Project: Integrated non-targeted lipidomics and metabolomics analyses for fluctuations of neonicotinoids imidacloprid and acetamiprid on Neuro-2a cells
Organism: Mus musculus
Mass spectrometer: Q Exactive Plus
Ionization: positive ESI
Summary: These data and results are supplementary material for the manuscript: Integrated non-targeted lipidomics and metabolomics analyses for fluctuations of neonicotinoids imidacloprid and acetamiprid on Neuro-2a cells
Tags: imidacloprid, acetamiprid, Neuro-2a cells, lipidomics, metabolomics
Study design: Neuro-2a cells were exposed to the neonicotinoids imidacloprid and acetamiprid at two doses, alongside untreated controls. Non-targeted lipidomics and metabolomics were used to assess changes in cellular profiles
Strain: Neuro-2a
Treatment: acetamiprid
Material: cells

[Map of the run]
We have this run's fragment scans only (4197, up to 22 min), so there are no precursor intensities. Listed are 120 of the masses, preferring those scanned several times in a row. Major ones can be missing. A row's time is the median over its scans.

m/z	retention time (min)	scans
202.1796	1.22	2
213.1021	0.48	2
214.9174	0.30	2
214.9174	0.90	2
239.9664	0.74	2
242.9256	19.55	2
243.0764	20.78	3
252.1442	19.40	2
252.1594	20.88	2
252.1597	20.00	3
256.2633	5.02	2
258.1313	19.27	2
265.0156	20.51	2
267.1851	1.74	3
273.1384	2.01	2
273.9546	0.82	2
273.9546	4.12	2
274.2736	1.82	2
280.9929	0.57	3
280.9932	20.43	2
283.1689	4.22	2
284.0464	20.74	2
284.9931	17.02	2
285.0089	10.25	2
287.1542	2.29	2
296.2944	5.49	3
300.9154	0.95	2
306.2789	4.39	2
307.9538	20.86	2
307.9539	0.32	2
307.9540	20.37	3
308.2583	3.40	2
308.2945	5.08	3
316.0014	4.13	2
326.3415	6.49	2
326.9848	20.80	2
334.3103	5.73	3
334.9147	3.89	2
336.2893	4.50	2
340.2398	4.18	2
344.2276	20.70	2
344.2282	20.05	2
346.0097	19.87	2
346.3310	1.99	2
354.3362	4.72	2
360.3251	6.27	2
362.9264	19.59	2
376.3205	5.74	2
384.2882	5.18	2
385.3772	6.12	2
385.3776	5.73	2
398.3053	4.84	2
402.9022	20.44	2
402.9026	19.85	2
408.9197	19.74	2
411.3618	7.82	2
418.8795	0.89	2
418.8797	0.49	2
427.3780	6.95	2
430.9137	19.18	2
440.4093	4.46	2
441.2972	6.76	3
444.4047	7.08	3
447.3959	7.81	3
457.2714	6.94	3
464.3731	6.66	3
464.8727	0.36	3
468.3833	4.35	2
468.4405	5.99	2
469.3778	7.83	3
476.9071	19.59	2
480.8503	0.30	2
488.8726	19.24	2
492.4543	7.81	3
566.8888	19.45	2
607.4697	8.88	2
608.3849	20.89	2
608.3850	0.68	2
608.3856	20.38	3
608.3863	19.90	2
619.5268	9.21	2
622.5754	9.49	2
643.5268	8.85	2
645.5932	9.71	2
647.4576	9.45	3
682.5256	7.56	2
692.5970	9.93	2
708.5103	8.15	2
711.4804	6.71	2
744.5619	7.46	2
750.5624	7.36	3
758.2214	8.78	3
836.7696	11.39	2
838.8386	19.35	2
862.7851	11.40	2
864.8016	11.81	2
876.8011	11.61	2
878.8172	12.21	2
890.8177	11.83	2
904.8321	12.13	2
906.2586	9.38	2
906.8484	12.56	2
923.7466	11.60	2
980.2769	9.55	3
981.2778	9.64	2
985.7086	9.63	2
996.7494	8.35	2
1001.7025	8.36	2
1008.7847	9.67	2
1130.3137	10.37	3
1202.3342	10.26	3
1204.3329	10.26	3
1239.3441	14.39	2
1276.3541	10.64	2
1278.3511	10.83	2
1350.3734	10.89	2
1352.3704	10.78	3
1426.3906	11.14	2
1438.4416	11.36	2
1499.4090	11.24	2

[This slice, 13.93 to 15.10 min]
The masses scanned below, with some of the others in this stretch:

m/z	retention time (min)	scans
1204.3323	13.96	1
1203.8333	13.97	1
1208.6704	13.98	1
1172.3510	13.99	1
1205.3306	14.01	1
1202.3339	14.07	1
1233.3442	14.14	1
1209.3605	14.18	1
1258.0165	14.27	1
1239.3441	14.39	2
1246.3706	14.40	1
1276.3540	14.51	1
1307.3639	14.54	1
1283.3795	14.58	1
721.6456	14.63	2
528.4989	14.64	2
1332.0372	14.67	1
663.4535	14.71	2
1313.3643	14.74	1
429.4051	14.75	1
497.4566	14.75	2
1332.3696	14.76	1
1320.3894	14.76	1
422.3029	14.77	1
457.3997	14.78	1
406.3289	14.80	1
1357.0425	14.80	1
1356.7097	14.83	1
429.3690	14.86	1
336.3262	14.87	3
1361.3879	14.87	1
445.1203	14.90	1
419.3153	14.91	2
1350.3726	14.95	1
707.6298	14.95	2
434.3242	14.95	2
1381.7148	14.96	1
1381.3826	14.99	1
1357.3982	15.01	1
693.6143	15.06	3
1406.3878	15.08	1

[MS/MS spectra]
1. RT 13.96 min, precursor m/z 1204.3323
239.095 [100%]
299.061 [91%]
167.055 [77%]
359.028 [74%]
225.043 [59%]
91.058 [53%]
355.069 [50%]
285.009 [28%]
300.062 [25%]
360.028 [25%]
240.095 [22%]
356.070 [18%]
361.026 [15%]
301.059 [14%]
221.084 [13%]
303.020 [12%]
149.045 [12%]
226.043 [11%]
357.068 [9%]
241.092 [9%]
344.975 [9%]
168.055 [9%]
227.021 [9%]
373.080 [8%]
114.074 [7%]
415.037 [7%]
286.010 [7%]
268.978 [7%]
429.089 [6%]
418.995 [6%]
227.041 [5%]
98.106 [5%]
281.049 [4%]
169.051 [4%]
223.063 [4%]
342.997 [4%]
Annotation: Likely siloxane background ion. Estimated probability 0.95.

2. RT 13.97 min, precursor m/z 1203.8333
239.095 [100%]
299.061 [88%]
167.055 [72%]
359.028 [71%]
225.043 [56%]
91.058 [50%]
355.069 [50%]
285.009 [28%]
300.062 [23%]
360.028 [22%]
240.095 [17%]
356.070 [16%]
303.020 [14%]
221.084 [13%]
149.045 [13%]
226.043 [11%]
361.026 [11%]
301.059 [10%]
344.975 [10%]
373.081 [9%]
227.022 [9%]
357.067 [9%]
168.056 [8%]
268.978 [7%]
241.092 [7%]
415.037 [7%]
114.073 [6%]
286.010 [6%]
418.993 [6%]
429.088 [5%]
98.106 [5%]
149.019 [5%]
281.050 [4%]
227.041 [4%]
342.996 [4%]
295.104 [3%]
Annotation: Likely siloxane background ion. Estimated probability 0.95.

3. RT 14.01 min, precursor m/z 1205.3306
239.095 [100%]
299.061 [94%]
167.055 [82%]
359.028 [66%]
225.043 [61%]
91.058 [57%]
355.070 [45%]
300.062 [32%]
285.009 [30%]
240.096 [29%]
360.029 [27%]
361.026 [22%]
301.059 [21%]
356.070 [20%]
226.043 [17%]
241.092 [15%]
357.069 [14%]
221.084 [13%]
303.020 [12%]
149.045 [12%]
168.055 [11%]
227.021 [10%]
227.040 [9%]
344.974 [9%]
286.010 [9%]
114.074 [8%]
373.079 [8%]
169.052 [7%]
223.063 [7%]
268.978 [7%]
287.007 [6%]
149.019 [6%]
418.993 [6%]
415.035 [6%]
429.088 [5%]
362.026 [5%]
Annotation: Likely siloxane background ion. Estimated probability 0.95.

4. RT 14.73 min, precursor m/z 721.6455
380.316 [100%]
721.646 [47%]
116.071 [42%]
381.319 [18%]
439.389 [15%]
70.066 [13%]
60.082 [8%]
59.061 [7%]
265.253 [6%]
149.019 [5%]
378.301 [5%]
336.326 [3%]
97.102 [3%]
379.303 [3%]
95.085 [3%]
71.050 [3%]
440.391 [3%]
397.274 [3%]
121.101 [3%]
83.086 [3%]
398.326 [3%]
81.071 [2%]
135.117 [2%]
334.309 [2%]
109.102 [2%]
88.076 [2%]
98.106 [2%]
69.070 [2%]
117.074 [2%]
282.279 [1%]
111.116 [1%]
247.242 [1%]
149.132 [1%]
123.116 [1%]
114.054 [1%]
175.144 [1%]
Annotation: Ranked ion formulas (unconfirmed): C44H85N2O5+ 0.21. By mass alone: 116.071 C5H10NO2+, 70.066 C4H8N+, 60.082 C3H10N+, 59.061 C2H7N2+.

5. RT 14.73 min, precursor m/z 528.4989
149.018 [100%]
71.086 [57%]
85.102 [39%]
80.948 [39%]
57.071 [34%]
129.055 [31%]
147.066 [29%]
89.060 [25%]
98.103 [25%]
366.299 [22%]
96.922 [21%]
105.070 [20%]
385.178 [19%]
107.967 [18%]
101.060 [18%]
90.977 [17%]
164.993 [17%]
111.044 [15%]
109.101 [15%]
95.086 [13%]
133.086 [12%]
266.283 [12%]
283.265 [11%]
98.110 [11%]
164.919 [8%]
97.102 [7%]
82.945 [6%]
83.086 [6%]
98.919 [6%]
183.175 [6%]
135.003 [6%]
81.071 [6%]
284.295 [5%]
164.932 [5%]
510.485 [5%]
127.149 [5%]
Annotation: Ion formula probably C32H66NO4+. This ion alone may not settle the call. Estimated probability 0.87.
Peaks:
284.295 = C18H38NO+
283.265 = C18H35O2+
183.175 = C12H23O+
147.066 = C6H11O4+
129.055 = C6H9O3+
127.149 = C9H19+
111.044 = C6H7O2+
109.101 = C8H13+
105.070 = C8H9+
101.060 = C5H9O2+
97.102 = C7H13+
95.086 = C7H11+
85.102 = C6H13+
83.086 = C6H11+
81.071 = C6H9+
71.086 = C5H11+
57.071 = C4H9+

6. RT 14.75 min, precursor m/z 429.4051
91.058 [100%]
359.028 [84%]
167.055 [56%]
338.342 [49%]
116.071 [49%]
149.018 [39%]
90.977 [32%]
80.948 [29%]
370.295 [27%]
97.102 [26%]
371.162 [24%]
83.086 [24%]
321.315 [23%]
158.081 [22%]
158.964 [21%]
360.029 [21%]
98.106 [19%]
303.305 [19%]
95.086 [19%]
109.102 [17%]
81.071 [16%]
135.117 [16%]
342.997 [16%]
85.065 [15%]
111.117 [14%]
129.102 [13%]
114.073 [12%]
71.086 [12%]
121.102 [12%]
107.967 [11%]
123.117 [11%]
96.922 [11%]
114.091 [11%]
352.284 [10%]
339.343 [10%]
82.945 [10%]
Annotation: By mass alone: 158.081 C7H12NO3+, 135.117 C10H15+, 129.102 C6H13N2O+, 121.102 C9H13+, 116.071 C5H10NO2+, 111.117 C8H15+, 109.102 C8H13+, 97.102 C7H13+, 95.086 C7H11+, 85.065 C5H9O+, 83.086 C6H11+, 81.071 C6H9+, 71.086 C5H11+.

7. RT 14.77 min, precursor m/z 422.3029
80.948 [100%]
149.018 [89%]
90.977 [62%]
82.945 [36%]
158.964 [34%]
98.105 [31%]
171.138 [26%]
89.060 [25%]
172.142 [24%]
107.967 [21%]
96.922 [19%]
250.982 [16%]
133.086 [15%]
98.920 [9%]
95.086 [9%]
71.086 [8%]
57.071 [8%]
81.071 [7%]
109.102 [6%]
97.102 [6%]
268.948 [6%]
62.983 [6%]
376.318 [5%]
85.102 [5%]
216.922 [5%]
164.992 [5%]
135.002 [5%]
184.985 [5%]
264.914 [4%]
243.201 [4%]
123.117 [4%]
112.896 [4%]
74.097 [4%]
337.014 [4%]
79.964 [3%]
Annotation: By mass alone: 109.102 C8H13+, 97.102 C7H13+, 95.086 C7H11+, 89.060 C4H9O2+, 85.102 C6H13+, 81.071 C6H9+, 71.086 C5H11+, 57.071 C4H9+. Possible markers: 89.060 (polyethylene glycol unit).

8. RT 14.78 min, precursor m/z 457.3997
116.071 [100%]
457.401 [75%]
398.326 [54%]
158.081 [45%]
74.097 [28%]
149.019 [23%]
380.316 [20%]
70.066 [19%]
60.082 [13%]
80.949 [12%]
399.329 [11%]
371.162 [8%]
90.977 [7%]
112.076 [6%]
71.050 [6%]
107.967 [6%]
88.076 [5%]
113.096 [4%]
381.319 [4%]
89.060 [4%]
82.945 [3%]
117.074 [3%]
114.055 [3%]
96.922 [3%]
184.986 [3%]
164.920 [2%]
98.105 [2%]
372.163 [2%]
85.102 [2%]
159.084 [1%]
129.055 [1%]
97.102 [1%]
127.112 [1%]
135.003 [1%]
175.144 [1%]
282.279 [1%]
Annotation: Ranked ion formulas (unconfirmed): C26H53N2O4+ 0.53. The first would be C26H52N2O4 as [M+H]+. If C26H53N2O4+: fragments: 398.326 C23H44NO4+, 380.316 C23H42NO3+, 158.081 C7H12NO3+, 116.071 C5H10NO2+, 113.096 C7H13O+, 112.076 C6H10NO+, 88.076 C4H10NO+, 74.097 C4H12N+, 71.050 C4H7O+, 70.066 C4H8N+, 60.082 C3H10N+. Neutral losses: C3H9N to 398.326.

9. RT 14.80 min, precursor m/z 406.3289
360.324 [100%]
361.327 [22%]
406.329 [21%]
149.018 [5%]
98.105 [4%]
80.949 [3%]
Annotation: Ion formula probably C23H45NNaO3+. Estimated probability 0.57.
Peaks:
406.329 = precursor
360.324 = C22H43NNaO+ loss of CH2O2

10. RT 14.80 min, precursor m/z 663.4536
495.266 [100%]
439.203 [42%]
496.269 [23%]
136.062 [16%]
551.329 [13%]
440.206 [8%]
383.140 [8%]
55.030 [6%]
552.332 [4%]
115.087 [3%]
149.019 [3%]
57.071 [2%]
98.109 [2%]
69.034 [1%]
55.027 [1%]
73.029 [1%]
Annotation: [M+H]+ of C42H63O4P, probably Tris(2,4-di-tert-butylphenyl)phosphate, CC(C)(C)c1ccc(OP(=O)(Oc2ccc(C(C)(C)C)cc2C(C)(C)C)Oc2ccc(C(C)(C)C)cc2C(C)(C)C)c(C(C)(C)C)c1. Estimated probability 0.81. Likely class: Organic phosphoric acids and derivatives.
Peaks:
551.329 = C34H48O4P+
495.266 = C30H40O4P+
439.203 = C26H32O4P+
383.140 = C22H24O4P+
Chance of each structure for C42H63O4P [M+H]+:
Tris(2,4-di-tert-butylphenyl)phosphate, CC(C)(C)c1ccc(OP(=O)(Oc2ccc(C(C)(C)C)cc2C(C)(C)C)Oc2ccc(C(C)(C)C)cc2C(C)(C)C)c(C(C)(C)C)c1 0.81
something else 0.19

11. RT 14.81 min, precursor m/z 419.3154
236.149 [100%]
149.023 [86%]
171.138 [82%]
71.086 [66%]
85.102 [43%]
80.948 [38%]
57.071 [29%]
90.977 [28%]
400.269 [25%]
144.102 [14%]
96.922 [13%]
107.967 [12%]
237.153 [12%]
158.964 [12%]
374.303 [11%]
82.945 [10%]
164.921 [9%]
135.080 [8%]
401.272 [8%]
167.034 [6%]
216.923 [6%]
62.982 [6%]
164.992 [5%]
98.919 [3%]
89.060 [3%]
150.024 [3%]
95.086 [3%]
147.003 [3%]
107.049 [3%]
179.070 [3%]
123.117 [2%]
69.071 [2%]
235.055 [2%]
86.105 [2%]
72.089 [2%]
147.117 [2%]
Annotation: By mass alone: 85.102 C6H13+, 71.086 C5H11+, 57.071 C4H9+.

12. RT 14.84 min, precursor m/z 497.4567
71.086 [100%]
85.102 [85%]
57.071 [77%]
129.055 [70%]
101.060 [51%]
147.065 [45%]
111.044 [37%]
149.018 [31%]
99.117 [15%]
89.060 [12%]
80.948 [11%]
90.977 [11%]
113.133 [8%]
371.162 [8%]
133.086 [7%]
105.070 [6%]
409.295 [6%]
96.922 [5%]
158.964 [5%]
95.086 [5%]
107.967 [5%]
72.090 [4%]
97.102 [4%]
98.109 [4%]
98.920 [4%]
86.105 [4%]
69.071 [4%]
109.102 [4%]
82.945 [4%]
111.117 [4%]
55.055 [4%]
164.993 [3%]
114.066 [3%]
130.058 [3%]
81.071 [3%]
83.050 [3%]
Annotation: Ranked ion formulas (unconfirmed): C31H61O4+ 0.84. The first would be C31H60O4 as [M+H]+. If C31H61O4+: assigned product ions: 147.065 C6H11O4+, 129.055 C6H9O3+, 113.133 C8H17+, 111.044 C6H7O2+, 105.070 C8H9+, 101.060 C5H9O2+, 99.117 C7H15+, 97.102 C7H13+, 95.086 C7H11+, 85.102 C6H13+, 71.086 C5H11+, 57.071 C4H9+.

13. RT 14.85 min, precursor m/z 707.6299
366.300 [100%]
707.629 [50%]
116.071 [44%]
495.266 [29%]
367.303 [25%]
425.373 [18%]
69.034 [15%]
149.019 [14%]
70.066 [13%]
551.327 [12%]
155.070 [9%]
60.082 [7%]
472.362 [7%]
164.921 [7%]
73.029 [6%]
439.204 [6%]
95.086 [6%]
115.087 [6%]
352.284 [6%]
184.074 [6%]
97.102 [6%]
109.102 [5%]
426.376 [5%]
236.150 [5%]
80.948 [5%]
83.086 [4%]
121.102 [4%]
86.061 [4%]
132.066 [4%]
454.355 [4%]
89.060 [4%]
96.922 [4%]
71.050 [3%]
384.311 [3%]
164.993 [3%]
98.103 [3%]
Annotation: Ranked ion formulas (unconfirmed): C43H83N2O5+ 0.17. By mass alone: 116.071 C5H10NO2+, 115.087 C5H11N2O+, 109.102 C8H13+, 97.102 C7H13+, 95.086 C7H11+, 73.029 C3H5O2+, 70.066 C4H8N+, 69.034 C4H5O+, 60.082 C3H10N+.

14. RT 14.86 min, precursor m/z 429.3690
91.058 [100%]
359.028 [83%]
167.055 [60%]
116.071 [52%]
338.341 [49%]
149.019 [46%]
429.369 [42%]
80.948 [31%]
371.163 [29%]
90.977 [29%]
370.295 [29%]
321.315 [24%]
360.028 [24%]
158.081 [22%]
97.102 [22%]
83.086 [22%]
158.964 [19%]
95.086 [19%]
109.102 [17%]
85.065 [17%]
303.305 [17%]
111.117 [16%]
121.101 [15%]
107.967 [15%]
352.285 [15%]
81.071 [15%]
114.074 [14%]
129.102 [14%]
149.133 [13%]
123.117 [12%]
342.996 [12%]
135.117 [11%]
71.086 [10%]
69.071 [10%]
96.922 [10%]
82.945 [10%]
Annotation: By mass alone: 158.081 C7H12NO3+, 149.133 C11H17+, 135.117 C10H15+, 121.101 C9H13+, 116.071 C5H10NO2+, 111.117 C8H15+, 109.102 C8H13+, 97.102 C7H13+, 95.086 C7H11+, 85.065 C5H9O+, 83.086 C6H11+, 81.071 C6H9+, 71.086 C5H11+, 69.071 C5H9+.

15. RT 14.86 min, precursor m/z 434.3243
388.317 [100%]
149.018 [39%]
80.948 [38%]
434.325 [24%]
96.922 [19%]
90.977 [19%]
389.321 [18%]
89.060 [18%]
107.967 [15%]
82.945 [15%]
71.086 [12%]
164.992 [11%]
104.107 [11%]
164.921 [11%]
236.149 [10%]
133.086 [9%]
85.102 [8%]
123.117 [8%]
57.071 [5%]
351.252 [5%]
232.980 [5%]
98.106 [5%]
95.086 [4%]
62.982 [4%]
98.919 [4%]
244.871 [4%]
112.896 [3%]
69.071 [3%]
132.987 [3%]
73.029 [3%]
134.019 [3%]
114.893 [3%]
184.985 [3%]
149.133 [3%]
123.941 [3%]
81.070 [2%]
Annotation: By mass alone: 104.107 C5H14NO+, 89.060 C4H9O2+, 85.102 C6H13+, 71.086 C5H11+. Possible markers: 89.060 (polyethylene glycol unit).

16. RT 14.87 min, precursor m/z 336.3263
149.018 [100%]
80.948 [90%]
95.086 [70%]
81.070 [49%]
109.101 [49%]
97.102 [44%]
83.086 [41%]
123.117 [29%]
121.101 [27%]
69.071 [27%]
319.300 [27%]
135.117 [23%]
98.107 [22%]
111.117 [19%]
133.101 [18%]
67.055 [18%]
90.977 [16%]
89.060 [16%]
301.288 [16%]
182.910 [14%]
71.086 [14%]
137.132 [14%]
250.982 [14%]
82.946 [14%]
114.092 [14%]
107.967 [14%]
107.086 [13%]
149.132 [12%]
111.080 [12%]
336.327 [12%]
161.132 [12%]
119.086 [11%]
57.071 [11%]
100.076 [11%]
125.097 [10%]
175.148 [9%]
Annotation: Ion formula probably C22H42NO+. Estimated probability 0.53.
Peaks:
336.327 = precursor
319.300 = C22H39O+ loss of NH3
301.288 = C22H37+ loss of H2O + NH3
175.148 = C13H19+
161.132 = C12H17+
149.132 = C11H17+
137.132 = C10H17+
135.117 = C10H15+
133.101 = C10H13+
125.097 = C8H13O+
121.101 = C9H13+
119.086 = C9H11+
114.092 = C6H12NO+
111.117 = C8H15+
111.080 = C7H11O+
109.101 = C8H13+
107.086 = C8H11+
100.076 = C5H10NO+
97.102 = C7H13+
95.086 = C7H11+
83.086 = C6H11+
81.070 = C6H9+
71.086 = C5H11+
69.071 = C5H9+
67.055 = C5H7+
57.071 = C4H9+

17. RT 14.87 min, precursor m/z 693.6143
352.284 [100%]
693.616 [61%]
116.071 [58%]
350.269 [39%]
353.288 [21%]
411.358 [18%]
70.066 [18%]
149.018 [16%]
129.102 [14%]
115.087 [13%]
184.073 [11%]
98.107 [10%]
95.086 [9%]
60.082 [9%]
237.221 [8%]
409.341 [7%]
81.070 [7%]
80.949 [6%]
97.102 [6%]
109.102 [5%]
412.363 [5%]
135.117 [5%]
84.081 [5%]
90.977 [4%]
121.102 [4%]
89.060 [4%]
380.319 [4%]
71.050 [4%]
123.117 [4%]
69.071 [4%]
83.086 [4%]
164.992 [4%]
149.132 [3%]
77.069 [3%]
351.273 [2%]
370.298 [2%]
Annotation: Ranked ion formulas (unconfirmed): C42H81N2O5+ 0.20. By mass alone: 129.102 C6H13N2O+, 116.071 C5H10NO2+, 115.087 C5H11N2O+, 109.102 C8H13+, 97.102 C7H13+, 95.086 C7H11+, 81.070 C6H9+, 70.066 C4H8N+, 60.082 C3H10N+. Possible markers: 70.066 (proline immonium).

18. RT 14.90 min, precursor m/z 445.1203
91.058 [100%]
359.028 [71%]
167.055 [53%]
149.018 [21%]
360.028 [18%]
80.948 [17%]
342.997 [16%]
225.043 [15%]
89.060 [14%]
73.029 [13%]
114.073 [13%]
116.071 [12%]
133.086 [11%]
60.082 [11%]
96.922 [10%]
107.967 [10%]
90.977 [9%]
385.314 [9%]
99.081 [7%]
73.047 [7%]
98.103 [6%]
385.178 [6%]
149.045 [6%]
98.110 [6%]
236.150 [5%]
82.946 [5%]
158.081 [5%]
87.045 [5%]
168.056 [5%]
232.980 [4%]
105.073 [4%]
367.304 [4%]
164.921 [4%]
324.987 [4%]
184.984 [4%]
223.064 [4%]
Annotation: Likely siloxane background ion. Estimated probability 0.51.

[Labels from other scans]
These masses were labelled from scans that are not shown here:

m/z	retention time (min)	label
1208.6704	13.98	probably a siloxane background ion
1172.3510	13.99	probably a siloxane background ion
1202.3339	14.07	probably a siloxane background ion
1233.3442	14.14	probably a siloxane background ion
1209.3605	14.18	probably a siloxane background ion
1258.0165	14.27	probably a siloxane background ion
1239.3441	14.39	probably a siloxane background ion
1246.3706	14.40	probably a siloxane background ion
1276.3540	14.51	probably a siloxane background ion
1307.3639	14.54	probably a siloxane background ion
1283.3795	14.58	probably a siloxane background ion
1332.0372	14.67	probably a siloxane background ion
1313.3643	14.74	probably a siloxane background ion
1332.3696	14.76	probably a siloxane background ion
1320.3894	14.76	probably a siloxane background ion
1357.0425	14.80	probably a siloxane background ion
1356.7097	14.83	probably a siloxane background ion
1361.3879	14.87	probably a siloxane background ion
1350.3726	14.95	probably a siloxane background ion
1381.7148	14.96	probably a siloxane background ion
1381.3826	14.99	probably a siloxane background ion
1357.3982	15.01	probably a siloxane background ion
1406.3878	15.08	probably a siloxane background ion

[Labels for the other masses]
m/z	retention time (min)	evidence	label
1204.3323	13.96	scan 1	probably a siloxane background ion
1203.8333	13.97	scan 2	probably a siloxane background ion
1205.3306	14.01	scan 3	probably a siloxane background ion
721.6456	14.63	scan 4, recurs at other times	unknown (perhaps background, or a peak's tail)
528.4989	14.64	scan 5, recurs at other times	tentatively C32H66NO4+ (perhaps background, or a peak's tail)
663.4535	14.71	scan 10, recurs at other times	likely Tris(2,4-di-tert-butylphenyl)phosphate, C42H63O4P [M+H]+, usually a lab contaminant (perhaps background, or a peak's tail)
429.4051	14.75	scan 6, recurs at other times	unknown (perhaps background, or a peak's tail)
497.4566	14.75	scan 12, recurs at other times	unknown (perhaps background, or a peak's tail)
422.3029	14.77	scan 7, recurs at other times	unknown (perhaps background, or a peak's tail)
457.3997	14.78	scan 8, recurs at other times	unknown (perhaps background, or a peak's tail)
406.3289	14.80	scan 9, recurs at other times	tentatively C23H45NNaO3+ (perhaps background, or a peak's tail)
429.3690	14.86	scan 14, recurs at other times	unknown (perhaps background, or a peak's tail)
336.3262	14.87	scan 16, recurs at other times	tentatively C22H42NO+ (perhaps background, or a peak's tail)
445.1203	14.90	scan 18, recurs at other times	probably a siloxane background ion (perhaps background, or a peak's tail)
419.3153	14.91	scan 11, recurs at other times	unknown (perhaps background, or a peak's tail)
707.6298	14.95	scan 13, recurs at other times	unknown (perhaps background, or a peak's tail)
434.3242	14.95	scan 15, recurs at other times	unknown (perhaps background, or a peak's tail)
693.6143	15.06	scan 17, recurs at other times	unknown (perhaps background, or a peak's tail)